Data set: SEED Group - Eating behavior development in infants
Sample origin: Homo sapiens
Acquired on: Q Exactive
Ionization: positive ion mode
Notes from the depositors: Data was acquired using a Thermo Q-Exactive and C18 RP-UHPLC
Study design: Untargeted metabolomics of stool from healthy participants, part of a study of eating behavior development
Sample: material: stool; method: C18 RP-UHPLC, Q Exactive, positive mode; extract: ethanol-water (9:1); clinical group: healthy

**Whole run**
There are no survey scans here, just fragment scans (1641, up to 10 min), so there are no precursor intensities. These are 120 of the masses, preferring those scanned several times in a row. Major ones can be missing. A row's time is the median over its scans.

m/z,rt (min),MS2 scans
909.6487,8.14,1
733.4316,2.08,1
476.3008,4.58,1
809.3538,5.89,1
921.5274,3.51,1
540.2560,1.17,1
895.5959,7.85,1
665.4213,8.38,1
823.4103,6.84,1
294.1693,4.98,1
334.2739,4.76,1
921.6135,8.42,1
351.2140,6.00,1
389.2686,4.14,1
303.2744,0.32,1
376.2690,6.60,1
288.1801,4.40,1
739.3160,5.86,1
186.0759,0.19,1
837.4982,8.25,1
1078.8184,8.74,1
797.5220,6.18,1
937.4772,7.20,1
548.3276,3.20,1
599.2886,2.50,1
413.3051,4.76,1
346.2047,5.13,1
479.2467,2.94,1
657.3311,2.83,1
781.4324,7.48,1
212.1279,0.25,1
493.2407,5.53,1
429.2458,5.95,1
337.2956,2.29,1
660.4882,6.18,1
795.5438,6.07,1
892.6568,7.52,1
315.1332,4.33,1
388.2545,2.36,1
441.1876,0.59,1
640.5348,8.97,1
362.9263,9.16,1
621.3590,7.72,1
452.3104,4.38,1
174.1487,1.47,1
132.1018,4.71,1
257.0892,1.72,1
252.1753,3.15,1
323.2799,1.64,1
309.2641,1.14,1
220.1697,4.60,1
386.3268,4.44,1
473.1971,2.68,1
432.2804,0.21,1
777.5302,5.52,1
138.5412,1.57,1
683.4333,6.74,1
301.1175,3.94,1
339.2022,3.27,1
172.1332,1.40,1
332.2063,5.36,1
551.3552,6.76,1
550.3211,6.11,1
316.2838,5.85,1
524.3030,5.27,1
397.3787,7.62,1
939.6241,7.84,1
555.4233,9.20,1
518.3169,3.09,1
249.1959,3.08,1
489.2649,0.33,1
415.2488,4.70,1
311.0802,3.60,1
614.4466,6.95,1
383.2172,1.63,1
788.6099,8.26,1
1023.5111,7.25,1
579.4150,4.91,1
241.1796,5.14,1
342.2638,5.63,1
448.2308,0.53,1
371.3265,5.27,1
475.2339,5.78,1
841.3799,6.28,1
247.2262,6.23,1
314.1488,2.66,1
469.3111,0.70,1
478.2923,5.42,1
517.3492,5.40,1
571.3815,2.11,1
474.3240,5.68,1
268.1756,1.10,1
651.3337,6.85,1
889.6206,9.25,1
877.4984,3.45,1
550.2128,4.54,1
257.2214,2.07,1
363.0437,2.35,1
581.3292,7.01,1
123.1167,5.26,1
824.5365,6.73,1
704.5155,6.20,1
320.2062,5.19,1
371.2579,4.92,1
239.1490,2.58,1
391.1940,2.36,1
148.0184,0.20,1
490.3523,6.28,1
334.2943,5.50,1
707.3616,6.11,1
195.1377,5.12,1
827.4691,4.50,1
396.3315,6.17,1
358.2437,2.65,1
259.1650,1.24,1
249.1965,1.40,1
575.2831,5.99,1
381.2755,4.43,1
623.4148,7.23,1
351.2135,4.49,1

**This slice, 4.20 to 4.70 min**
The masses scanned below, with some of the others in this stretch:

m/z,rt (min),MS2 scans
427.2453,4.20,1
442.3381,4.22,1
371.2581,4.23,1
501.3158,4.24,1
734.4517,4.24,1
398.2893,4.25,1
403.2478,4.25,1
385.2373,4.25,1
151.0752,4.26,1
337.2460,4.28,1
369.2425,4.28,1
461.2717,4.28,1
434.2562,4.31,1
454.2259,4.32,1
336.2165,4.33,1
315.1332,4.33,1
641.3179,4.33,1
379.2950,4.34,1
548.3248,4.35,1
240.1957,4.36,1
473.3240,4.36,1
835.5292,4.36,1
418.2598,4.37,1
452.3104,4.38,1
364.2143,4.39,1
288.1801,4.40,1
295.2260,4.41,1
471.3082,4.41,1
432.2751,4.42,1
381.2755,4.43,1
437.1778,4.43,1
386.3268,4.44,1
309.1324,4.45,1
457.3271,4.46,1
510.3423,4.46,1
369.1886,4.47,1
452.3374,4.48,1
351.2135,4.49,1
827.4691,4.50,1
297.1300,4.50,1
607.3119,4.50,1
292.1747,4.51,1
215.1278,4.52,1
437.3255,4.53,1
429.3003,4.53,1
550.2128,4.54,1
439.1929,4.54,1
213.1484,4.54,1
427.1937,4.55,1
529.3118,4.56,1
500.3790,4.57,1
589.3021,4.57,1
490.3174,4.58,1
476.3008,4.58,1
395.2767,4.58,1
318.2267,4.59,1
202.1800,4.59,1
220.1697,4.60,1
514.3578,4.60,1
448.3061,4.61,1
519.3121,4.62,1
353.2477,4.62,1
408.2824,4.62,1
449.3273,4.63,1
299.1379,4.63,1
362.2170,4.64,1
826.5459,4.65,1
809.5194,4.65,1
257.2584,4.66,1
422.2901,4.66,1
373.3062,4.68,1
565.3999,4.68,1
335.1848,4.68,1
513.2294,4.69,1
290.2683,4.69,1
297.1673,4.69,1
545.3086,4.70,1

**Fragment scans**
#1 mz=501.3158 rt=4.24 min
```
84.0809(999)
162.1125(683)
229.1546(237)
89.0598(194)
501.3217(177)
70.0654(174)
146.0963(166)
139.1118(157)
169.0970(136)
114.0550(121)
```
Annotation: Ranked ion formulas (unconfirmed): C25H45N2O8+, score 0.80. The first would be C25H44N2O8 as [M+H]+. Under C25H45N2O8+: fragment formulas: 229.1546 C11H21N2O3+, 169.0970 C8H13N2O2+, 162.1125 C7H16NO3+, 146.0963 C10H12N+, 139.1118 C9H15O+, 114.0550 C5H8NO2+, 89.0598 C4H9O2+, 84.0809 C5H10N+, 70.0654 C4H8N+.

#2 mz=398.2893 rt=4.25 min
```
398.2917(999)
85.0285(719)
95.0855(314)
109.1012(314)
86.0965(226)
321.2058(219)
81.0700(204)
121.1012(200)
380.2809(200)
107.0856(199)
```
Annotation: acylcarnitine; CAR 15:2;O; C22H39NO5; [M+H]+. Only the carbons, unsaturation and extra oxygens of the chain are known.
Annotated peaks: 81.0700: C6H9+; 85.0285: C4H5O2+; 86.0965: C5H12N+; 95.0855: C7H11+; 107.0856: C8H11+; 109.1012: C8H13+; 321.2058: C19H29O4+; 380.2809: C22H38NO4+; 398.2917: C22H40NO5+ (precursor)

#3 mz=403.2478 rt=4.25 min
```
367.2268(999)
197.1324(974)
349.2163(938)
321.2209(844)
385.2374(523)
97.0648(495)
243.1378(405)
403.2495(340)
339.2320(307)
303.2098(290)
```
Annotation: C24H35O5+; most likely C24H34O5 as [M+H]+. No structure assigned. Likely class: Steroids and steroid derivatives.
Annotated peaks: 97.0648: C6H9O+; 197.1324: C15H17+; 243.1378: C16H19O2+; 303.2098: C23H27+; 321.2209: C23H29O+; 339.2320: C23H31O2+; 349.2163: C24H29O2+; 367.2268: C24H31O3+; 385.2374: C24H33O4+; 403.2495: C24H35O5+ (precursor)
Possible structures for C24H34O5 [M+H]+ (probability): 7alpha-Hydroxy-3,12-dioxochol-4-en-24-oic Acid, CC(CCC(=O)O)C1CCC2C3C(O)CC4=CC(=O)CCC4(C)C3CC(=O)C12C, p=10%; CC12C(=O)CC3C(C(=O)CC4(C)CC(=O)CCC34C)C1CCC2CCCC(=O)O, p=4%; 3,12,15-Trioxo-5beta-cholan-24-oic Acid, CC(CCC(=O)O)C1CC(=O)C2C3CCC4CC(=O)CCC4(C)C3CC(=O)C12C, p=3%; CC(CCC(=O)O)C1CCC2C3CCC4=C(O)C(=O)CCC4(C)C3CC(=O)C12C, p=3%; something else, p=80%

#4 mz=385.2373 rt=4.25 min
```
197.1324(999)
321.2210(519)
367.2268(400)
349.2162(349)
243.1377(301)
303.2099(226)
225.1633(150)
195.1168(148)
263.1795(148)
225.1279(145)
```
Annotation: Elutes with scan 3, and the two masses fit one molecule, C24H34O5, as [M+H]+ there and [M+H-H2O]+ here. The ion is then C24H33O4+.
Annotated peaks: 195.1168: C15H15+; 197.1324: C15H17+; 225.1279: C16H17O+; 225.1633: C17H21+; 243.1377: C16H19O2+; 263.1795: C20H23+; 303.2099: C23H27+; 321.2210: C23H29O+; 349.2162: C24H29O2+; 367.2268: C24H31O3+

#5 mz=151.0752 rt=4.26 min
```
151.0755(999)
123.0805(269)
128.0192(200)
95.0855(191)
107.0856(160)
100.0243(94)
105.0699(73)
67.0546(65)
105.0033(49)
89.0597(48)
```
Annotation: Ion formula C9H11O2+; adduct and structure open.
Annotated peaks: 67.0546: C5H7+; 95.0855: C7H11+; 105.0699: C8H9+; 107.0856: C8H11+; 123.0805: C8H11O+; 151.0755: C9H11O2+ (precursor)

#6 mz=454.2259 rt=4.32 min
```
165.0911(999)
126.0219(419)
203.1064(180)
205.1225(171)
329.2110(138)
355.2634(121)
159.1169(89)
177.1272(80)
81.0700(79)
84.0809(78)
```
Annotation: C23H36NO6S+; most likely C23H35NO6S as [M+H]+. No structure assigned.
Annotated peaks: 81.0700: C6H9+; 84.0809: C5H10N+; 126.0219: C2H8NO3S+; 159.1169: C12H15+; 165.0911: C10H13O2+; 177.1272: C12H17O+; 203.1064: C13H15O2+; 205.1225: C13H17O2+; 329.2110: C21H29O3+
Possible structures for C23H35NO6S [M+H]+ (probability): CC(=CCCC1(C)CCc2c(C)c(O)c(C)c(C)c2O1)CCC(=O)NCCS(=O)(=O)O (in silico), p=17%; something else, p=83%

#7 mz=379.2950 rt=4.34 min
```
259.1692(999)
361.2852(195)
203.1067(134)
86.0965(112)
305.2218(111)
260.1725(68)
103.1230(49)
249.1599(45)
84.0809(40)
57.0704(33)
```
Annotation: Ranked ion formulas (unconfirmed): C22H39N2O3+, score 0.87. The first would be C22H38N2O3 as [M+H]+. Under C22H39N2O3+: assigned ions: 361.2852 C22H37N2O2+, 305.2218 C18H29N2O2+, 249.1599 C14H21N2O2+, 203.1067 C13H15O2+, 103.1230 C5H15N2+, 86.0965 C5H12N+. Precursor loses H2O to 361.2852.

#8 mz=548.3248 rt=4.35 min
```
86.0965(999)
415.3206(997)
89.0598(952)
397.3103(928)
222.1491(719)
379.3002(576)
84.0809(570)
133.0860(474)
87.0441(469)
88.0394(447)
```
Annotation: Ion formula probably C27H50NO8S+. This ion alone may not settle the call.
Annotated peaks: 84.0809: C5H10N+; 86.0965: C5H12N+; 87.0441: C4H7O2+; 88.0394: C3H6NO2+; 222.1491: C13H20NO2+

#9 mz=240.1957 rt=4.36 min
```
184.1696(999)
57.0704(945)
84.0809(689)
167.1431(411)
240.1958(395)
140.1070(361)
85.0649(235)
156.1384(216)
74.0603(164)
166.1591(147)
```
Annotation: Ion formula probably C14H26NO2+.
Annotated peaks: 57.0704: C4H9+; 74.0603: C3H8NO+; 84.0809: C5H10N+; 85.0649: C5H9O+; 140.1070: C8H14NO+; 156.1384: C9H18NO+; 166.1591: C11H20N+; 167.1431: C11H19O+; 184.1696: C11H22NO+; 240.1958: C14H26NO2+ (precursor)

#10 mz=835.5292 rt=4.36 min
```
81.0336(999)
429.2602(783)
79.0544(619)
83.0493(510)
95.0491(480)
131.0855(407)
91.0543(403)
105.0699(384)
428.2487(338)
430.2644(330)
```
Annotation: Ion formula probably C48H76NaO10+.
Annotated peaks: 79.0544: C6H7+; 81.0336: C5H5O+; 83.0493: C5H7O+; 91.0543: C7H7+; 95.0491: C6H7O+; 105.0699: C8H9+; 131.0855: C10H11+; 429.2602: C24H38NaO5+

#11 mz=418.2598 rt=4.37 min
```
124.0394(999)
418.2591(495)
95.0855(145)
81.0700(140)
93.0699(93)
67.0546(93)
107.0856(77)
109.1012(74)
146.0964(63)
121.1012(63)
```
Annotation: C24H36NO5+; most likely C24H35NO5 as [M+H]+. No structure assigned. A better scan would help confirm this.
Annotated peaks: 67.0546: C5H7+; 81.0700: C6H9+; 93.0699: C7H9+; 95.0855: C7H11+; 107.0856: C8H11+; 109.1012: C8H13+; 124.0394: C6H6NO2+; 146.0964: C10H12N+; 418.2591: C24H36NO5+ (precursor)

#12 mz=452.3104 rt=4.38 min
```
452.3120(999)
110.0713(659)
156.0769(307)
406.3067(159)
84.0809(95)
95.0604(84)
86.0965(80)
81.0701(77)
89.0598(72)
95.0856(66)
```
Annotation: Ion formula probably C24H42N3O5+.
Annotated peaks: 81.0701: C6H9+; 84.0809: C5H10N+; 86.0965: C5H12N+; 95.0604: C5H7N2+; 95.0856: C7H11+; 110.0713: C5H8N3+; 156.0769: C6H10N3O2+; 406.3067: C23H40N3O3+; 452.3120: C24H42N3O5+ (precursor)
Possible structures for C24H41N3O5 [M+H]+ (probability): O=C(O)CCCCCCCCCCCCCCCCC(=O)NC(Cc1cnc[nH]1)C(=O)O (in silico), p=11%; something else, p=89%

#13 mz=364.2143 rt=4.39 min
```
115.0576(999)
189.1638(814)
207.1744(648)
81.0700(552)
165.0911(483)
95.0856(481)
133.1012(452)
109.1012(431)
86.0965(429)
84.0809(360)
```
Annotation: C17H34NO5S+; most likely C17H33NO5S as [M+H]+. No structure assigned. Likely class: Carboxylic acids and derivatives.
Annotated peaks: 81.0700: C6H9+; 84.0809: C5H10N+; 86.0965: C5H12N+; 95.0856: C7H11+; 109.1012: C8H13+; 115.0576: C6H11S+; 165.0911: C10H13O2+; 189.1638: C14H21+; 207.1744: C14H23O+

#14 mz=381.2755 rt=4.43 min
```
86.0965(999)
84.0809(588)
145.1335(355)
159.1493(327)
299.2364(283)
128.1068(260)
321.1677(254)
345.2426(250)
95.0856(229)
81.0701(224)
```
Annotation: Ranked ion formulas (unconfirmed): C21H37N2O4+, score 0.29. Small ions: 159.1493 C8H19N2O+, 145.1335 C7H17N2O+, 95.0856 C7H11+, 86.0965 C5H12N+, 84.0809 C5H10N+, 81.0701 C6H9+.

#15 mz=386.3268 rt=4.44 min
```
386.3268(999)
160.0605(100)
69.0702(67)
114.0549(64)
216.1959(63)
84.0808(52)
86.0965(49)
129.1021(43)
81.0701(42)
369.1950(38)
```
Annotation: Small ions: 114.0549 C5H8NO2+, 86.0965 C5H12N+, 84.0808 C5H10N+, 81.0701 C6H9+, 69.0702 C5H9+.

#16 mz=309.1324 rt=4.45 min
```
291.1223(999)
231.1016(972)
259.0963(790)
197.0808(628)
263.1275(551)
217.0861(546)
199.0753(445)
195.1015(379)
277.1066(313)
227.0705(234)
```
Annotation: Formula C16H20O6 ([M+H]+), rings plus double bonds: 7. No structure assigned.
Annotated peaks: 195.1015: C11H15O3+; 197.0808: C10H13O4+; 199.0753: C13H11O2+; 217.0861: C13H13O3+; 227.0705: C14H11O3+; 231.1016: C14H15O3+; 259.0963: C15H15O4+; 263.1275: C15H19O4+; 277.1066: C15H17O5+; 291.1223: C16H19O5+

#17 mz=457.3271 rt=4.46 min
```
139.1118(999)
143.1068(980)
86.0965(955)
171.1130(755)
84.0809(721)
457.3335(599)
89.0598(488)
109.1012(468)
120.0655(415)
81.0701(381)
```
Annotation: Ranked ion formulas (unconfirmed): C24H45N2O6+, score 0.65. Under C24H45N2O6+: assigned ions: 171.1130 C8H15N2O2+, 143.1068 C8H15O2+, 139.1118 C9H15O+, 120.0655 C4H10NO3+, 109.1012 C8H13+, 86.0965 C5H12N+, 84.0809 C5H10N+, 81.0701 C6H9+.

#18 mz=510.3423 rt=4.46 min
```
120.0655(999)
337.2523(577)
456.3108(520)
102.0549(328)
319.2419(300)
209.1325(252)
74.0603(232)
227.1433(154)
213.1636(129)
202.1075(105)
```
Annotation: Thr-CA, C28H47NO7, [M+H]+, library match (level 2). SMILES CC(O)C(NC(=O)CCC(C)C1CCC2C3C(O)CC4CC(O)CCC4(C)C3CC(O)C12C)C(=O)O.
Annotated peaks: 102.0549: C4H8NO2+; 120.0655: C4H10NO3+ (*NC(C(=O)O)C(C)O); 202.1075: C9H16NO4+ (*C(C)CCC(=O)NC(C(=O)O)C(C)O); 209.1325: C16H17+; 213.1636: C16H21+; 227.1433: C16H19O+; 456.3108: C28H42NO4+

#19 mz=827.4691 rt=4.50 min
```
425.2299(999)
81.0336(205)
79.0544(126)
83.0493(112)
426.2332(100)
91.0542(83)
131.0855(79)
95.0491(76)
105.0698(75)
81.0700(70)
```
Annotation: Ion formula probably C48H68NaO10+. This ion alone may not settle the call.
Annotated peaks: 79.0544: C6H7+; 81.0336: C5H5O+; 81.0700: C6H9+; 83.0493: C5H7O+; 91.0542: C7H7+; 95.0491: C6H7O+; 105.0698: C8H9+; 131.0855: C10H11+; 425.2299: C24H34NaO5+

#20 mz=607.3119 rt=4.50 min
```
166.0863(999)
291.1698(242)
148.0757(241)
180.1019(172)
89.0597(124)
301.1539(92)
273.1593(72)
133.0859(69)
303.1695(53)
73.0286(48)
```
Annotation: Ion formula C33H43N4O7+; adduct and structure open. Likely class: Tetrapyrroles and derivatives.
Annotated peaks: 73.0286: C3H5O2+; 148.0757: C9H10NO+; 166.0863: C9H12NO2+; 180.1019: C10H14NO2+; 273.1593: C16H21N2O2+; 291.1698: C16H23N2O3+; 301.1539: C17H21N2O3+; 303.1695: C17H23N2O3+

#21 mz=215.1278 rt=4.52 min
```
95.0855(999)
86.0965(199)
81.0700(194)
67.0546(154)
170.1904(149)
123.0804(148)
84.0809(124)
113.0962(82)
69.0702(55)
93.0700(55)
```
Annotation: Small ions: 113.0962 C7H13O+, 95.0855 C7H11+, 93.0700 C7H9+, 86.0965 C5H12N+, 84.0809 C5H10N+, 81.0700 C6H9+, 69.0702 C5H9+, 67.0546 C5H7+.

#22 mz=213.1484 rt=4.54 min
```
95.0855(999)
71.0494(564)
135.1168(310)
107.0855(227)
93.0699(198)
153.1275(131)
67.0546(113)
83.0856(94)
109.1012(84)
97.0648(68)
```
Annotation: Ion formula C12H21O3+; adduct and structure open.
Annotated peaks: 67.0546: C5H7+; 71.0494: C4H7O+; 83.0856: C6H11+; 93.0699: C7H9+; 95.0855: C7H11+; 97.0648: C6H9O+; 107.0855: C8H11+; 109.1012: C8H13+; 135.1168: C10H15+; 153.1275: C10H17O+

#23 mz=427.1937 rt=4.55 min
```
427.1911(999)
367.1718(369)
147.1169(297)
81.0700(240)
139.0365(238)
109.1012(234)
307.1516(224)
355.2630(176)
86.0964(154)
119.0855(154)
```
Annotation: Precursor loses C2H4O2 to 367.1718. Small ions: 147.1169 C11H15+, 119.0855 C9H11+, 109.1012 C8H13+, 86.0964 C5H12N+, 81.0700 C6H9+.

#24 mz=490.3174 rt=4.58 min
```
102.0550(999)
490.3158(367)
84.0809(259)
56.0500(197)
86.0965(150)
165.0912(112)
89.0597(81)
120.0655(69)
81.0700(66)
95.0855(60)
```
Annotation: Ion formula probably C28H44NO6+. A better scan would help confirm this.
Annotated peaks: 56.0500: C3H6N+; 81.0700: C6H9+; 84.0809: C5H10N+; 86.0965: C5H12N+; 95.0855: C7H11+; 102.0550: C4H8NO2+; 120.0655: C4H10NO3+; 165.0912: C10H13O2+; 490.3158: C28H44NO6+ (precursor)

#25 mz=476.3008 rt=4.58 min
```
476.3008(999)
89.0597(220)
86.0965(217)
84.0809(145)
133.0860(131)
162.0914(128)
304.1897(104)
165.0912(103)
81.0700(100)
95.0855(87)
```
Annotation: Ion formula probably C27H42NO6+.
Annotated peaks: 81.0700: C6H9+; 84.0809: C5H10N+; 86.0965: C5H12N+; 95.0855: C7H11+; 162.0914: C10H12NO+; 165.0912: C10H13O2+; 304.1897: C18H26NO3+; 476.3008: C27H42NO6+ (precursor)

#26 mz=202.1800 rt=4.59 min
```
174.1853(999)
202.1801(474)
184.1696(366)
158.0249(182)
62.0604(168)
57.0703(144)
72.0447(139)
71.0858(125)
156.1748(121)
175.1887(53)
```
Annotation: C11H24NO2+; most likely C11H23NO2 as [M+H]+. No structure assigned. Likely class: Carboxylic acids and derivatives.
Annotated peaks: 57.0703: C4H9+; 62.0604: C2H8NO+; 71.0858: C5H11+; 72.0447: C3H6NO+; 156.1748: C10H22N+; 174.1853: C10H24NO+; 184.1696: C11H22NO+; 202.1801: C11H24NO2+ (precursor)
Possible structures for C11H23NO2 [M+H]+ (probability): CCCCCCCCN(C=O)CCO (in silico), p=19%; something else, p=81%

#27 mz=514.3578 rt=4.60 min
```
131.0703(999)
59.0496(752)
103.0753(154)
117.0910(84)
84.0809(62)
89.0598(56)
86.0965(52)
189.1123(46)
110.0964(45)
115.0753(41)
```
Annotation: C24H52NO10+; most likely C24H48O10 as [M+NH4]+. No structure assigned.
Annotated peaks: 59.0496: C3H7O+; 89.0598: C4H9O2+; 103.0753: C5H11O2+; 115.0753: C6H11O2+; 117.0910: C6H13O2+; 131.0703: C6H11O3+; 189.1123: C9H17O4+
Possible structures for C24H48O10 [M+NH4]+ (probability): CC(O)COC(C)COC(C)COC(C)C(=O)OC(C)COC(C)COC(C)COC(C)CO, p=6%; CC(O)COC(C)COC(C)COC(C)COC(C)COC(C)COC(C)COC(C)C(=O)O (in silico), p=5%; CC(O)COC(C)COC(C)COC(C)COC(C)COC(C)COC(C)COCCC(=O)O, p=4%; something else, p=85%

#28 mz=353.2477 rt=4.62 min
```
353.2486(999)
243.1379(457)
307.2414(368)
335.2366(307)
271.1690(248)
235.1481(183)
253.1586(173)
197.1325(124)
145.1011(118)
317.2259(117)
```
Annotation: Ion formula C24H33O2+; adduct and structure open. Likely class: Steroids and steroid derivatives. Possibly formed in the source.
Annotated peaks: 145.1011: C11H13+; 197.1325: C15H17+; 235.1481: C18H19+; 243.1379: C16H19O2+; 253.1586: C18H21O+; 271.1690: C18H23O2+; 307.2414: C23H31+; 317.2259: C24H29+; 335.2366: C24H31O+; 353.2486: C24H33O2+ (precursor)

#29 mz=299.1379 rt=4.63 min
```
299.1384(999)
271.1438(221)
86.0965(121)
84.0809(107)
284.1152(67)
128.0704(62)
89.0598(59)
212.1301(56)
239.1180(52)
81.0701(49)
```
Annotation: Precursor loses CO to 271.1438, C2H4O2 to 239.1180. Small ions: 89.0598 C4H9O2+, 86.0965 C5H12N+, 84.0809 C5H10N+, 81.0701 C6H9+.

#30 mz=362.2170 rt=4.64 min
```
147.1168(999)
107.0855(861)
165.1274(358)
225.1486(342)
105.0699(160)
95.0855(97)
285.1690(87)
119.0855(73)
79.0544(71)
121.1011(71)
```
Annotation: C17H32NO7+; most likely C17H28O7 as [M+NH4]+. No structure assigned. Likely class: Carboxylic acids and derivatives.
Annotated peaks: 79.0544: C6H7+; 95.0855: C7H11+; 105.0699: C8H9+; 107.0855: C8H11+; 119.0855: C9H11+; 147.1168: C11H15+; 165.1274: C11H17O+; 225.1486: C13H21O3+; 285.1690: C15H25O5+

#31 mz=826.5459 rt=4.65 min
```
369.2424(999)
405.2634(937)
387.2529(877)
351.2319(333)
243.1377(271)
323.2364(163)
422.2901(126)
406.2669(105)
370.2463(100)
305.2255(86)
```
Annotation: [2M+NH4]+ of C24H36O5; a weak lead is 3a-7,12-diketo-cholanic-acid, CC(CCC(=O)O)C1CCC2C3C(=O)CC4CC(O)CCC4(C)C3CC(=O)C12C or something close to it. Likely class: Steroids and steroid derivatives. This ion alone may not settle the call.
Annotated peaks: 243.1377: C16H19O2+; 305.2255: C23H29+; 323.2364: C23H31O+; 351.2319: C24H31O2+; 369.2424: C24H33O3+; 387.2529: C24H35O4+; 405.2634: C24H37O5+; 422.2901: C24H40NO5+

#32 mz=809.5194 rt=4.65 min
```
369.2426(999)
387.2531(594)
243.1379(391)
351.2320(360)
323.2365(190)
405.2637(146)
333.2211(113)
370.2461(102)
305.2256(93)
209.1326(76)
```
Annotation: Appears at about the same time as scan 31, and together they fit one molecule, C24H36O5, as [2M+NH4]+ there and [2M+H]+ here. That would make the ion C48H73O10+.
Annotated peaks: 209.1326: C16H17+; 243.1379: C16H19O2+; 305.2256: C23H29+; 323.2365: C23H31O+; 333.2211: C24H29O+; 351.2320: C24H31O2+; 369.2426: C24H33O3+; 387.2531: C24H35O4+; 405.2637: C24H37O5+

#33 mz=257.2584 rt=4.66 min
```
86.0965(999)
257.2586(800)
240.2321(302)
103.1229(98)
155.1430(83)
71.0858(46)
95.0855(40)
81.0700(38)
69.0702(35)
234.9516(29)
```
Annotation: C15H32N2O, [M+H]+, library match (level 2). SMILES CCCCCCCCCC(=O)NCCCCCN.
Annotated peaks: 69.0702: C5H9+; 71.0858: C5H11+ (*CCCCC); 81.0700: C6H9+; 86.0965: C5H12N+ (*CCCCCN); 95.0855: C7H11+; 103.1229: C5H15N2+ (*NCCCCCN); 155.1430: C10H19O+ (*C(=O)CCCCCCCCC); 240.2321: C15H30NO+; 257.2586: C15H33N2O+ (precursor)

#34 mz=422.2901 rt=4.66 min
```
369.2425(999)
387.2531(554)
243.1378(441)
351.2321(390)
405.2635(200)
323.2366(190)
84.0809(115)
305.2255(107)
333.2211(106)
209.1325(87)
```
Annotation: Comes out with scan 31, and the two masses fit one molecule, C24H36O5, as [2M+NH4]+ there and [M+NH4]+ here. [M+NH4]+ of C24H36O5; a weak lead is 3a-7,12-diketo-cholanic-acid, CC(CCC(=O)O)C1CCC2C3C(=O)CC4CC(O)CCC4(C)C3CC(=O)C12C or something close to it. Likely class: Steroids and steroid derivatives.
Annotated peaks: 209.1325: C16H17+; 305.2255: C23H29+; 323.2366: C23H31O+; 333.2211: C24H29O+; 351.2321: C24H31O2+; 369.2425: C24H33O3+; 387.2531: C24H35O4+; 405.2635: C24H37O5+
Possible structures for C24H36O5 [M+NH4]+ (probability): 3a-7,12-diketo-cholanic-acid, CC(CCC(=O)O)C1CCC2C3C(=O)CC4CC(O)CCC4(C)C3CC(=O)C12C, p=46%; something else, p=54%

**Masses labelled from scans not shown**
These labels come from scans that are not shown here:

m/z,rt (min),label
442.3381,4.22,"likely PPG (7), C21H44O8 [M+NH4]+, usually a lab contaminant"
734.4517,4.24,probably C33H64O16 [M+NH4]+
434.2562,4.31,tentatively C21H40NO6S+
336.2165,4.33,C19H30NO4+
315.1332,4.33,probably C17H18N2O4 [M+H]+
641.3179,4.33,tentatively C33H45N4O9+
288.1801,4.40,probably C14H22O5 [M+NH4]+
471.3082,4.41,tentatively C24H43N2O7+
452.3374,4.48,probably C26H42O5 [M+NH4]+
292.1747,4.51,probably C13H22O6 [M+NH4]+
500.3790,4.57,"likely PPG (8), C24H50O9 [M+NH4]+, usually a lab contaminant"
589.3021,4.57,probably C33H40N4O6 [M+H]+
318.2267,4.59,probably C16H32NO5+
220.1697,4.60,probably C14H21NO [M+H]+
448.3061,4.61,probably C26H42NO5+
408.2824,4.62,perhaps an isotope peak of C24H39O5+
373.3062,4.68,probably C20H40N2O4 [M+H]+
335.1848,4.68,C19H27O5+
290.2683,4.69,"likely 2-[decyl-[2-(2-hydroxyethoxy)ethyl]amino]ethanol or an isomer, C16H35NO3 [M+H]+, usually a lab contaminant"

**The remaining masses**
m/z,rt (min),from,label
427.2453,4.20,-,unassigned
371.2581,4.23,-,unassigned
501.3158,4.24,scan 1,unassigned
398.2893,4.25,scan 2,"CAR 15:2;O, C22H39NO5 [M+H]+"
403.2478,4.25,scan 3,probably C24H34O5 [M+H]+
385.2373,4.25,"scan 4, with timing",probably [M+H-H2O]+ of the molecule that gives 403.2478 (C24H34O5)
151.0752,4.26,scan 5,C9H11O2+
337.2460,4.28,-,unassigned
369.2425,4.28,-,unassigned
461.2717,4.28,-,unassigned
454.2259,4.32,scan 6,probably C23H35NO6S [M+H]+
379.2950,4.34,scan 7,unassigned
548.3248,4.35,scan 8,tentatively C27H50NO8S+
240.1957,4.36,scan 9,tentatively C14H26NO2+
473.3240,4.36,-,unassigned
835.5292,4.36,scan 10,tentatively C48H76NaO10+
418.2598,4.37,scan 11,probably C24H35NO5 [M+H]+
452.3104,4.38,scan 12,tentatively C24H42N3O5+
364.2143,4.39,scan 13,probably C17H33NO5S [M+H]+
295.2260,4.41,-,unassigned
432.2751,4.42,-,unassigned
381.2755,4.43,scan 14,unassigned
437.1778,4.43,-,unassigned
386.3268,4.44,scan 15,unassigned
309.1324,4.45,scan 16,probably C16H20O6 [M+H]+
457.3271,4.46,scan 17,unassigned
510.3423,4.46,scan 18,"putatively Thr-CA, C28H47NO7 [M+H]+"
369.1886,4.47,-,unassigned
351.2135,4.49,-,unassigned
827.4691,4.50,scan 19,tentatively C48H68NaO10+
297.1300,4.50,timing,probably [M+Na]+ of the molecule that gives 292.1747 (C13H22O6)
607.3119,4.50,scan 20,C33H43N4O7+
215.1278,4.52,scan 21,unassigned
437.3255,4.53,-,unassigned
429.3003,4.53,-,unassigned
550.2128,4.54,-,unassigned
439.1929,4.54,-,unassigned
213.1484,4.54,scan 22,C12H21O3+
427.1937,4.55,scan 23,unassigned
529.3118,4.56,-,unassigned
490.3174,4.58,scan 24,tentatively C28H44NO6+
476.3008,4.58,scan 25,tentatively C27H42NO6+
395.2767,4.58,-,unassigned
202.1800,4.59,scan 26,probably C11H23NO2 [M+H]+
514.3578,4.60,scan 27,probably C24H48O10 [M+NH4]+
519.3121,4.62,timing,probably [M+Na]+ of the molecule that gives 514.3578 (C24H48O10)
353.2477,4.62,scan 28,C24H33O2+
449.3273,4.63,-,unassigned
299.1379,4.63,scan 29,unassigned
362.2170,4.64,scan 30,probably C17H28O7 [M+NH4]+
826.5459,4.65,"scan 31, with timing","probably [2M+NH4]+ of the molecule that gives 422.2901 (tentatively 3a-7,12-diketo-cholanic-acid or an isomer)"
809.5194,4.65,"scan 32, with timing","probably [2M+H]+ of the molecule that gives 422.2901 (tentatively 3a-7,12-diketo-cholanic-acid or an isomer)"
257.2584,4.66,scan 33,"putatively CCCCCCCCCC(=O)NCCCCCN, C15H32N2O [M+H]+"
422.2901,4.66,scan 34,"tentatively 3a-7,12-diketo-cholanic-acid or an isomer, C24H36O5 [M+NH4]+"
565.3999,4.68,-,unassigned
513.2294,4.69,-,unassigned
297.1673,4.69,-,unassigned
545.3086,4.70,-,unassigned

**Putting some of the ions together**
- At 4.25 min, 2 masses probably come from one molecule, C24H34O5: 403.2478 [M+H]+ and 385.2373 [M+H-H2O]+.
- At 4.51 min, 2 masses probably come from one molecule, C13H22O6: 292.1747 [M+NH4]+ and 297.1300 [M+Na]+.
- At 4.60 min, 2 masses probably come from one molecule, C24H48O10: 514.3578 [M+NH4]+ and 519.3121 [M+Na]+.
- At 4.66 min, 3 masses probably come from one molecule, tentatively 3a-7,12-diketo-cholanic-acid or an isomer (C24H36O5): 422.2901 [M+NH4]+, 809.5194 [2M+H]+ and 826.5459 [2M+NH4]+.